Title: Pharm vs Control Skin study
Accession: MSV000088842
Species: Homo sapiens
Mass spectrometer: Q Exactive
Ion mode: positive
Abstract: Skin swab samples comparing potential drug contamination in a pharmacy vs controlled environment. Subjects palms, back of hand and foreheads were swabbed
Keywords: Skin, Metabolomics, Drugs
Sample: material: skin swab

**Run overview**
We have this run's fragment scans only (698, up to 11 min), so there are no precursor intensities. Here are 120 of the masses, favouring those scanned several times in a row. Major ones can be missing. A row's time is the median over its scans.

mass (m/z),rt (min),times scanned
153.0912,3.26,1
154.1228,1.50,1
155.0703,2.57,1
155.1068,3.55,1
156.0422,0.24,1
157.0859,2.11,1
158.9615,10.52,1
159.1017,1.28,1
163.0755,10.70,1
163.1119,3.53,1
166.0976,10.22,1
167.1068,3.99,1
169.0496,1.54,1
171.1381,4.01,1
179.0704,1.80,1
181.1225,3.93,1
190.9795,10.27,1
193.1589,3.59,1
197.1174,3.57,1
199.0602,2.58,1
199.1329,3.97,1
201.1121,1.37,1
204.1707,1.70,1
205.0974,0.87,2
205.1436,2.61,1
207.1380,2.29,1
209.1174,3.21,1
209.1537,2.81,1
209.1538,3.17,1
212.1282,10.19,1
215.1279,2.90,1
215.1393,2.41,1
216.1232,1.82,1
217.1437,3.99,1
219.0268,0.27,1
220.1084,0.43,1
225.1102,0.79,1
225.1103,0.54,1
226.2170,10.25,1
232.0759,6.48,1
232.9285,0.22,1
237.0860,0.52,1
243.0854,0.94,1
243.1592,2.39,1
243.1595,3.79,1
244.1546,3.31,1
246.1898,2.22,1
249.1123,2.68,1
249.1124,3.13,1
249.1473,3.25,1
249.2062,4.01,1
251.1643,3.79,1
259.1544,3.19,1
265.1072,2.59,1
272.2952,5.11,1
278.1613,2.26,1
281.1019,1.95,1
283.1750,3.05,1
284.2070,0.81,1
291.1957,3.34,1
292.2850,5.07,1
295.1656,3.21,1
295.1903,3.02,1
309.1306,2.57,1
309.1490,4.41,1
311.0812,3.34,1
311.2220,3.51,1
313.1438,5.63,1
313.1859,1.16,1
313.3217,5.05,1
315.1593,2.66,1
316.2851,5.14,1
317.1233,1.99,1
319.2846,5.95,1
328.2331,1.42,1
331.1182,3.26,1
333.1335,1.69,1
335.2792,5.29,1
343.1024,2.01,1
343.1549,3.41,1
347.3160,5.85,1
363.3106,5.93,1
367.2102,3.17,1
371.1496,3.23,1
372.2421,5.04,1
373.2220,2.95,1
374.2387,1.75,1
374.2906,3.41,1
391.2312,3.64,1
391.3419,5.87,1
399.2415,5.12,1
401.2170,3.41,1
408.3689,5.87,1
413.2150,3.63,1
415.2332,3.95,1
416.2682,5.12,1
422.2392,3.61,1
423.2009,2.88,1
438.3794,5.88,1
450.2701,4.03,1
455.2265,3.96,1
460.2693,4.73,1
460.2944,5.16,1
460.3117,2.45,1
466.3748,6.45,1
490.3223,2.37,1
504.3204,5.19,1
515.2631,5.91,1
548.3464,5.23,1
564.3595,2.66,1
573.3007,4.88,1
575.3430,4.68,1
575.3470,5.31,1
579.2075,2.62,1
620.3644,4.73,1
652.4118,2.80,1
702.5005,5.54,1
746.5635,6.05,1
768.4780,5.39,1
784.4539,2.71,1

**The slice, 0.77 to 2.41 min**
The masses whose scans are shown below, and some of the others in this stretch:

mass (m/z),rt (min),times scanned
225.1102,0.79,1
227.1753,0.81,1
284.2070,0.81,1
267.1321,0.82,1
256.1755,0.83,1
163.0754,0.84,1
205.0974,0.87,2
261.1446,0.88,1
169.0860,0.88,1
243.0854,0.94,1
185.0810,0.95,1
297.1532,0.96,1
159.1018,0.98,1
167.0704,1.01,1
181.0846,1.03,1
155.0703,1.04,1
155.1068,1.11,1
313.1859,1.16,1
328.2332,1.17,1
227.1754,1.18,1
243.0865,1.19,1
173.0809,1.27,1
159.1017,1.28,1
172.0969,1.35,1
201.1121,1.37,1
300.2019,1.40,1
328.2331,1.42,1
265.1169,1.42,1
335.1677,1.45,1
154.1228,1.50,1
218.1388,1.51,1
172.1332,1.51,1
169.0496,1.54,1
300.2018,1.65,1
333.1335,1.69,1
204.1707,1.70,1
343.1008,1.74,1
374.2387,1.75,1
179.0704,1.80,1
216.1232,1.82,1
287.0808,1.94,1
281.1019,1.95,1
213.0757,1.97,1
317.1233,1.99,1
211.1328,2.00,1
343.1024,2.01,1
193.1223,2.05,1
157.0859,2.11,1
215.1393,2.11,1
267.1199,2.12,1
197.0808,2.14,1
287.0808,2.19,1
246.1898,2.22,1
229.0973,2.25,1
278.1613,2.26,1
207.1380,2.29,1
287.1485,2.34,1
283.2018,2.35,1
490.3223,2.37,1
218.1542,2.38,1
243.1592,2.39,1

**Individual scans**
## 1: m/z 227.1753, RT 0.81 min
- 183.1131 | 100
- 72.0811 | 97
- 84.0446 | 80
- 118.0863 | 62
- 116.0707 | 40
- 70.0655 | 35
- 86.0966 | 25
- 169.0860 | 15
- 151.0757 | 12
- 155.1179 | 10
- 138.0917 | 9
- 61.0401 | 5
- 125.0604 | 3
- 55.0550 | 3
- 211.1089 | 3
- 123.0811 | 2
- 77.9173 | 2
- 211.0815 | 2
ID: Fragments: 183.1131 C9H15N2O2+, 118.0863 C5H12NO2+, 116.0707 C5H10NO2+, 84.0446 C4H6NO+, 72.0811 C4H10N+, 70.0655 C4H8N+. Best ion formula, uncertain: C12H23N2O2+. Confidence 0.69.

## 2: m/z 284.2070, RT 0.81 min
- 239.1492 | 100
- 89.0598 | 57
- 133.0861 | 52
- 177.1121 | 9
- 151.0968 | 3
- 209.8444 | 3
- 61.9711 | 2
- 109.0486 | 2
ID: Neutral losses: C2H7N to 239.1492. Assigned ions: 239.1492 C10H23O6+, 133.0861 C6H13O3+, 89.0598 C4H9O2+. Tentatively 3,6,9,12,15-Pentaoxaheptadecan-1-ol, CCOCCOCCOCCOCCOCCO (C12H26O6, [M+NH4]+). Confidence 0.54. Likely class: Organooxygen compounds.
Chance of each structure for C12H26O6 [M+NH4]+:
  3,6,9,12,15-Pentaoxaheptadecan-1-ol, CCOCCOCCOCCOCCOCCO: 0.54
  not listed: 0.46

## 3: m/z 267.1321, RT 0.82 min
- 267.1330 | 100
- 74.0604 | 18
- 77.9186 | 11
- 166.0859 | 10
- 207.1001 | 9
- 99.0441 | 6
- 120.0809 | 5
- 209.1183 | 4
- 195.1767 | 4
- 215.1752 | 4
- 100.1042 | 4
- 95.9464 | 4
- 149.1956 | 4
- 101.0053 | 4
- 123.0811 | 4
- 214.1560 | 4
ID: Small ions: 123.0811 C8H11O+, 120.0809 C8H10N+, 99.0441 C5H7O2+, 74.0604 C3H8NO+. Possible markers: 120.0809 (phenylalanine immonium).

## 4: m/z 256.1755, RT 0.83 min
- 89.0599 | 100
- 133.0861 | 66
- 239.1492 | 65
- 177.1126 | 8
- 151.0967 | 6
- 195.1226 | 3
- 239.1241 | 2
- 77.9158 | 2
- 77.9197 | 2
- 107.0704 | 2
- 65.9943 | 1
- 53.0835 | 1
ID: Assigned ions: 239.1492 C10H23O6+, 177.1126 C8H17O4+, 133.0861 C6H13O3+, 89.0599 C4H9O2+. [M+NH4]+ of C10H22O6: pentaethylene glycol, OCCOCCOCCOCCOCCO. Confidence 0.91. Likely class: Organooxygen compounds.
Chance of each structure for C10H22O6 [M+NH4]+:
  pentaethylene glycol, OCCOCCOCCOCCOCCO: 0.91
  not listed: 0.09

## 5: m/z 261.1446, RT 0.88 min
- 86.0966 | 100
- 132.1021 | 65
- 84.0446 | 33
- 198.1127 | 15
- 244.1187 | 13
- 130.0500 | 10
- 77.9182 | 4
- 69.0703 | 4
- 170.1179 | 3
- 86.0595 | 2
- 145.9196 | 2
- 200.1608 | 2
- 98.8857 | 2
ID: Assigned product ions: 132.1021 C6H14NO2+, 86.0966 C5H12N+, 84.0446 C4H6NO+. gamma-Glutamylleucine, C11H20N2O5, [M+H]+, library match (level 2). SMILES CC(C)CC(N=C(O)CCC(N)C(=O)O)C(=O)O No standard was run, so an isomer is possible. Compound class: Organic acids and derivatives / Carboxylic acids and derivatives.

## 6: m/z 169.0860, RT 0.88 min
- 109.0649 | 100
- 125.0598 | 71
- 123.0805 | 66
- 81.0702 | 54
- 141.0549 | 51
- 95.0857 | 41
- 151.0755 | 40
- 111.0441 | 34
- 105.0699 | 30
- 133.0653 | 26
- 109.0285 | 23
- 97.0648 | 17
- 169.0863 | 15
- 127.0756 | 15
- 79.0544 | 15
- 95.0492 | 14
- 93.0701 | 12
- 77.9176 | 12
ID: Peaks explained: 125.0598 C7H9O2+, 123.0805 C8H11O+, 109.0649 C7H9O+. Likely formula C9H12O3 ([M+H]+, ion C9H13O3+). Confidence 0.85.
Chance of each structure for C9H12O3 [M+H]+:
  Epoxyoxophorone, CC1(C)CC(=O)C2OC2(C)C1=O: 0.17
  3a-hydroxy-2-methyl-2,3,7,7a-tetrahydro-1-benzofuran-6-one, CC1CC2(O)C=CC(=O)CC2O1: 0.03
  not listed: 0.80

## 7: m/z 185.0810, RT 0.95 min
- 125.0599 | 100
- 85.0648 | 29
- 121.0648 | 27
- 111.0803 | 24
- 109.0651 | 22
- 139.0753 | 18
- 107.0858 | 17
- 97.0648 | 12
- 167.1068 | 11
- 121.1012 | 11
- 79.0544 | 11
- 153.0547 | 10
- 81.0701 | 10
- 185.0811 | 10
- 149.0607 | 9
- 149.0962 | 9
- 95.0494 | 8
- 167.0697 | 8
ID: Likely formula C9H12O4 ([M+H]+, ion C9H13O4+). Confidence 0.85.

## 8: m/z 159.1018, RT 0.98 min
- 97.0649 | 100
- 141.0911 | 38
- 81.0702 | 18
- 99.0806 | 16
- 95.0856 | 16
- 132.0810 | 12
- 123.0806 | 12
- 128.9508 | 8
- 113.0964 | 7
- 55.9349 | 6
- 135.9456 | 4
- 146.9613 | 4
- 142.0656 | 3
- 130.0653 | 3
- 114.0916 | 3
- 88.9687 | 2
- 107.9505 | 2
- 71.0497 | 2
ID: Likely formula C8H14O3 ([M+H]+, ion C8H15O3+). Confidence 0.95.

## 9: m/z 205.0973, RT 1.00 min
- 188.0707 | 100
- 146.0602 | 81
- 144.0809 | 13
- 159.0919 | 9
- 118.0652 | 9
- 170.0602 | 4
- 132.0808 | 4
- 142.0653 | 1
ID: Losses: H3N (ammonia) to 188.0707, CH2O2 (formic acid (or H2O + CO)) to 159.0919. Characteristic ions: 159.0919 tryptophan immonium. Level 2: Tryptophan | C11H12N2O2 | [M+H]+ | NC(Cc1c[nH]c2ccccc12)C(=O)O Could also be O=C(O)CNCc1c[nH]c2ccccc12. Class: Organoheterocyclic compounds > Indoles and derivatives.

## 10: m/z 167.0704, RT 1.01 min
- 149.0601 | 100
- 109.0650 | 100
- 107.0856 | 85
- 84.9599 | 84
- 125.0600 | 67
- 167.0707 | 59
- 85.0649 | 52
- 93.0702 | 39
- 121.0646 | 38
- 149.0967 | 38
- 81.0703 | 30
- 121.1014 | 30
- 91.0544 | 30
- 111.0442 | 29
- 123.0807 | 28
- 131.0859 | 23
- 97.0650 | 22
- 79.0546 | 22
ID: Assigned ions: 149.0601 C9H9O2+, 125.0600 C7H9O2+, 109.0650 C7H9O+. Composition C9H11O3+; not identified further. Confidence 1.00.

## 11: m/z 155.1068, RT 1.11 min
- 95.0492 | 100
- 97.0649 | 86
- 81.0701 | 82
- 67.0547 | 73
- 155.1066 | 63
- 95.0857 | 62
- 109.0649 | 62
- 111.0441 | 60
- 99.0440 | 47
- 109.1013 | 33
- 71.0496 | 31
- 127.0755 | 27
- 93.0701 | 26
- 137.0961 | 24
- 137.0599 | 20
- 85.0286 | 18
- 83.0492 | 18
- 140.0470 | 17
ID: Assigned product ions: 109.0649 C7H9O+, 97.0649 C6H9O+, 95.0857 C7H11+, 95.0492 C6H7O+, 81.0701 C6H9+, 67.0547 C5H7+. Likely formula C9H14O2 ([M+H]+, ion C9H15O2+). Confidence 0.87.

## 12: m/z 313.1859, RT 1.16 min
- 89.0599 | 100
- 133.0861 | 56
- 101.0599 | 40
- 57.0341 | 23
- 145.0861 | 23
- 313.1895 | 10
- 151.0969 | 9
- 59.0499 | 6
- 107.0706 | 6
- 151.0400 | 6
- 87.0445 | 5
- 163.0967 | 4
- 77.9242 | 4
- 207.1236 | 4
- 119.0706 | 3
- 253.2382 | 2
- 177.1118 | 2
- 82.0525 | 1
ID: Fragments: 133.0861 C6H13O3+, 101.0599 C5H9O2+, 89.0599 C4H9O2+. Likely formula C13H28O8 ([M+H]+, ion C13H29O8+). Confidence 0.99. Likely class: Glycerolipids.
Chance of each structure for C13H28O8 [M+H]+:
  OCCOCCOCCOCC(O)COCCOCCO (in silico): 0.13
  OCCOCCOCCOCC(CO)OCCOCCO: 0.08
  OCCOCCOCC(COCCO)OCCOCCO: 0.04
  pentaerythritol ethoxylate (3/4 EO/OH), OCCOCC(COCCO)(COCCO)COCCO: 0.03
  not listed: 0.72

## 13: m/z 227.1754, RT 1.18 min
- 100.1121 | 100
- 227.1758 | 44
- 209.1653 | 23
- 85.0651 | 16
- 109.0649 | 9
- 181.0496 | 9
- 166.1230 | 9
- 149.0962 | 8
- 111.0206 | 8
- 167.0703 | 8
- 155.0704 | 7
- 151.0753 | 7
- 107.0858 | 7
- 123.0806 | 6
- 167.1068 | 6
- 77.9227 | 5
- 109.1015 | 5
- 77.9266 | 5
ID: Composition C12H23N2O2+; not identified further. Confidence 0.95.

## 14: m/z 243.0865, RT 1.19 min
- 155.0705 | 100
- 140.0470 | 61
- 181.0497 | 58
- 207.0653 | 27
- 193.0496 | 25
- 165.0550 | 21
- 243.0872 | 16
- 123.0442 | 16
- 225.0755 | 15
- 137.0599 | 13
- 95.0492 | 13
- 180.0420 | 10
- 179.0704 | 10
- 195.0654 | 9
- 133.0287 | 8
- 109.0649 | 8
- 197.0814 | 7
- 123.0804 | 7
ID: Assigned product ions: 207.0653 C11H11O4+, 193.0496 C10H9O4+, 181.0497 C9H9O4+, 155.0705 C8H11O3+. Likely formula C11H14O6 ([M+H]+, ion C11H15O6+). Confidence 0.98. Likely class: Organooxygen compounds.
Chance of each structure for C11H14O6 [M+H]+:
  2,3-dihydroxy-1-(4-hydroxy-3,5-dimethoxyphenyl)propan-1-one, COc1cc(C(=O)C(O)CO)cc(OC)c1O: 0.48
  methyl 2-hydroxy-2-(4-hydroxy-3,5-dimethoxyphenyl)acetate, COC(=O)C(O)c1cc(OC)c(O)c(OC)c1: 0.04
  not listed: 0.48

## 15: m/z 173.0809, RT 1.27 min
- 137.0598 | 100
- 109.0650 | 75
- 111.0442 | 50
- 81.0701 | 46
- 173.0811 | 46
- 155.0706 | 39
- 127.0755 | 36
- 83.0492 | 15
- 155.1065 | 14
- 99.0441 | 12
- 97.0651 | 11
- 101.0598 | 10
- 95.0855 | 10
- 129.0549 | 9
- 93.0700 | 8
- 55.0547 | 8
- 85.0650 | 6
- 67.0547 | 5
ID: Composition C8H13O4+; not identified further. Confidence 1.00.

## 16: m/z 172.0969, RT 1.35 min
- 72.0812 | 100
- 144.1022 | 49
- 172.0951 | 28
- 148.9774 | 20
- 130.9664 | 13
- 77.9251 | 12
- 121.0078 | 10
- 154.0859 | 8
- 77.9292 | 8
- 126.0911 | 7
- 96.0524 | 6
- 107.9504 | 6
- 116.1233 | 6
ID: Peaks explained: 154.0859 C8H12NO2+, 144.1022 C7H14NO2+, 72.0812 C4H10N+. Composition C8H14NO3+; not identified further. Confidence 1.00.

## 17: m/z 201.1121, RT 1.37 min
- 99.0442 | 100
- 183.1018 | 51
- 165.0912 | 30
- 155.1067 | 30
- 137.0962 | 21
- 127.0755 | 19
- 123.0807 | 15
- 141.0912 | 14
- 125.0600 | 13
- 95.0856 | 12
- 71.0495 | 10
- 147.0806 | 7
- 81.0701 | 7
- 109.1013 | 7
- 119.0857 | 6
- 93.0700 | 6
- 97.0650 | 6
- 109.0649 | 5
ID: Assigned product ions: 183.1018 C10H15O3+, 165.0912 C10H13O2+, 155.1067 C9H15O2+, 137.0962 C9H13O+, 127.0755 C7H11O2+, 99.0442 C5H7O2+. Likely formula C10H16O4 ([M+H]+, ion C10H17O4+). Confidence 0.92.
Chance of each structure for C10H16O4 [M+H]+:
  6,9-dioxo-decanoic acid, CC(=O)CCC(=O)CCCCC(=O)O: 0.31
  not listed: 0.69

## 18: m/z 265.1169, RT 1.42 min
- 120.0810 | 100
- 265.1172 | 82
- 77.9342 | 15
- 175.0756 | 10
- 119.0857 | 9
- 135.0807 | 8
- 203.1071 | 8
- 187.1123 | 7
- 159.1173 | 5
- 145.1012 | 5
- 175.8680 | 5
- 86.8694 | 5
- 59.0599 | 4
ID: Small ions: 135.0807 C9H11O+, 120.0810 C8H10N+, 119.0857 C9H11+. Possible markers: 120.0810 (phenylalanine immonium).

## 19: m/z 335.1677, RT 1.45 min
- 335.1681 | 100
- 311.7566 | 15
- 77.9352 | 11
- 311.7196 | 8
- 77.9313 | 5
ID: Composition C13H28NaO8+; not identified further. Another ion of the same compound would help confirm this.

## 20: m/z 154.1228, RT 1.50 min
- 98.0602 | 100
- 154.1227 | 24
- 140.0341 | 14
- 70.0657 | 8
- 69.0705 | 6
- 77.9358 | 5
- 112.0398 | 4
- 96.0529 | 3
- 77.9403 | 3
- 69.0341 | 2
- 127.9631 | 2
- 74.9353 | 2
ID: Assigned product ions: 98.0602 C5H8NO+, 70.0657 C4H8N+, 69.0705 C5H9+. Composition C9H16NO+; not identified further. Confidence 1.00.

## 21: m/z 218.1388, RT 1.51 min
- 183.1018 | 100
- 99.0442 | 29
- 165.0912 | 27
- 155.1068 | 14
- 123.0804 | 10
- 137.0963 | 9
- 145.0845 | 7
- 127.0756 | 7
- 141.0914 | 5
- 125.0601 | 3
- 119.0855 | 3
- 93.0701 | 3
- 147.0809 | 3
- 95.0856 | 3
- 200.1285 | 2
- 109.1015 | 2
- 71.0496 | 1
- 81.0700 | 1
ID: Assigned product ions: 183.1018 C10H15O3+, 165.0912 C10H13O2+, 155.1068 C9H15O2+, 137.0963 C9H13O+, 123.0804 C8H11O+, 99.0442 C5H7O2+. Likely formula C10H16O4 ([M+NH4]+, ion C10H20NO4+). Confidence 0.99.
Chance of each structure for C10H16O4 [M+NH4]+:
  6,9-dioxo-decanoic acid, CC(=O)CCC(=O)CCCCC(=O)O: 0.22
  not listed: 0.78

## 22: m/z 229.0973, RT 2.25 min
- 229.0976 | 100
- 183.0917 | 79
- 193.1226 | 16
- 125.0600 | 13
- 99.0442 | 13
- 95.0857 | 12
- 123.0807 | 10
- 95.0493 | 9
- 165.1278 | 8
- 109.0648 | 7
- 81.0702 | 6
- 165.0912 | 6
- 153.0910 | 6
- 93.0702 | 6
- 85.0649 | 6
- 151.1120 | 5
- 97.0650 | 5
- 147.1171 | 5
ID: Fragment formulas: 183.0917 C12H11N2+, 125.0600 C7H9O2+, 99.0442 C5H7O2+. Best ion formula, uncertain: C13H13N2O2+. Confidence 0.87.

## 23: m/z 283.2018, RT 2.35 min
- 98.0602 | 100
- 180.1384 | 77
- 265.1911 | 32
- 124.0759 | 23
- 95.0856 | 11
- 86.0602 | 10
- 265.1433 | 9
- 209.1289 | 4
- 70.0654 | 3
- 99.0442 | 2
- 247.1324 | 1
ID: Assigned product ions: 265.1911 C15H25N2O2+, 180.1384 C11H18NO+, 124.0759 C7H10NO+, 98.0602 C5H8NO+, 95.0856 C7H11+, 86.0602 C4H8NO+. Likely formula C15H26N2O3 ([M+H]+, ion C15H27N2O3+). Confidence 0.78.

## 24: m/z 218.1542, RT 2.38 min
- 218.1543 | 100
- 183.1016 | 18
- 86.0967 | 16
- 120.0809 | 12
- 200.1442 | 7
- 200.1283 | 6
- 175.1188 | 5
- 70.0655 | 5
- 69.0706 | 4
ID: Neutral losses: H2O to 200.1442. Likely formula C14H19NO ([M+H]+, ion C14H20NO+). Confidence 0.71.

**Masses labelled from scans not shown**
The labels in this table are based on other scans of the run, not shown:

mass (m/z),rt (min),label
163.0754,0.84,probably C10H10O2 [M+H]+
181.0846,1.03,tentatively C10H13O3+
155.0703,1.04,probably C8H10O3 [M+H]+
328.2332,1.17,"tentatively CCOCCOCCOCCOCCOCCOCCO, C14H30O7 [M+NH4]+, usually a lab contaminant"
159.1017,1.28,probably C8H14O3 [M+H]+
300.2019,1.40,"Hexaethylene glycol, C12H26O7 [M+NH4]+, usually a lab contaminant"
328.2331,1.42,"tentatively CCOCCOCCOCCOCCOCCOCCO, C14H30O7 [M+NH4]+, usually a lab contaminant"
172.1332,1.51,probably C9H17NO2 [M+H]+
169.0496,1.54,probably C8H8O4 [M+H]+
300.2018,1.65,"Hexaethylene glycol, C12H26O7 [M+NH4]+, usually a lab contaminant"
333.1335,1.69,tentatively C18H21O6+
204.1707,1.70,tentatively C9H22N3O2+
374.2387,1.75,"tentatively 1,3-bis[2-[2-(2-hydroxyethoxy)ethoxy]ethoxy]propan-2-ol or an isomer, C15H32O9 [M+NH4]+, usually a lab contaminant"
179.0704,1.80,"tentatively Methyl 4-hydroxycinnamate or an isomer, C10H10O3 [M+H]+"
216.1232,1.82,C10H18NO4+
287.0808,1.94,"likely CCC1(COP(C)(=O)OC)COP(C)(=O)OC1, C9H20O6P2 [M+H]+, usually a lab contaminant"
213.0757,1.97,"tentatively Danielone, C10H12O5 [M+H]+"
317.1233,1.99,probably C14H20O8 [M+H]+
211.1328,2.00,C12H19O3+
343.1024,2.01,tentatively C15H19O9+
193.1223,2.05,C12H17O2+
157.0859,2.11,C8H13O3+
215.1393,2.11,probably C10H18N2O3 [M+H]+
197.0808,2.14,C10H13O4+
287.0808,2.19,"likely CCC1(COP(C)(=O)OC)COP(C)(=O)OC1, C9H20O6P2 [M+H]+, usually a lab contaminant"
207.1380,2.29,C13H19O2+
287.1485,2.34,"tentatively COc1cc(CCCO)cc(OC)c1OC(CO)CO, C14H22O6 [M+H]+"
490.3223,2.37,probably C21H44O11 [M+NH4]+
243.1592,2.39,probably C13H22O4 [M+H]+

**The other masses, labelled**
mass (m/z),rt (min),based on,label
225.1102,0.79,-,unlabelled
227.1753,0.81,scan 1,tentatively C12H23N2O2+
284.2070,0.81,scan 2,"tentatively 3,6,9,12,15-Pentaoxaheptadecan-1-ol, C12H26O6 [M+NH4]+, usually a lab contaminant"
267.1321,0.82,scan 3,unlabelled
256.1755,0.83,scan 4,"pentaethylene glycol, C10H22O6 [M+NH4]+, usually a lab contaminant"
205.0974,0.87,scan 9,"putatively Tryptophan or an isomer, C11H12N2O2 [M+H]+"
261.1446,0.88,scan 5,"putatively gamma-Glutamylleucine or an isomer, C11H20N2O5 [M+H]+"
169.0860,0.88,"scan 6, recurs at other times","probably C9H12O3 [M+H]+ (perhaps background, or a peak's tail)"
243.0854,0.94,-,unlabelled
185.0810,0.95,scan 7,probably C9H12O4 [M+H]+
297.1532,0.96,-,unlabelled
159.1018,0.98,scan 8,probably C8H14O3 [M+H]+
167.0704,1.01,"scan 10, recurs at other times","C9H11O3+ (perhaps background, or a peak's tail)"
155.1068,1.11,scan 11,probably C9H14O2 [M+H]+
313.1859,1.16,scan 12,probably C13H28O8 [M+H]+
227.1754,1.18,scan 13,C12H23N2O2+
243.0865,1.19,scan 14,probably C11H14O6 [M+H]+
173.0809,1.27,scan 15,C8H13O4+
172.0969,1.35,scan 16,C8H14NO3+
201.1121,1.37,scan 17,probably C10H16O4 [M+H]+
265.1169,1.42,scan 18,unlabelled
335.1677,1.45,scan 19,probably C13H28NaO8+
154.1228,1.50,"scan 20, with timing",probably [M+H-H2O]+ of the molecule that gives 172.1332 (C9H17NO2)
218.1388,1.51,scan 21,probably C10H16O4 [M+NH4]+
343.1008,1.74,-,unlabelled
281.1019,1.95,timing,probably [M+H-2H2O]+ of the molecule that gives 317.1233 (C14H20O8)
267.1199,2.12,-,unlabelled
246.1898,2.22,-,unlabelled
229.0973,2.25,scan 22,tentatively C13H13N2O2+
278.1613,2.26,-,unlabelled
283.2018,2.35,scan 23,probably C15H26N2O3 [M+H]+
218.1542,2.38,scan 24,probably C14H19NO [M+H]+

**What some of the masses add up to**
- At 1.51 min, 2 masses probably come from one molecule, C9H17NO2: 172.1332 [M+H]+ and 154.1228 [M+H-H2O]+.
- At 1.99 min, 2 masses probably come from one molecule, C14H20O8: 317.1233 [M+H]+ and 281.1019 [M+H-2H2O]+.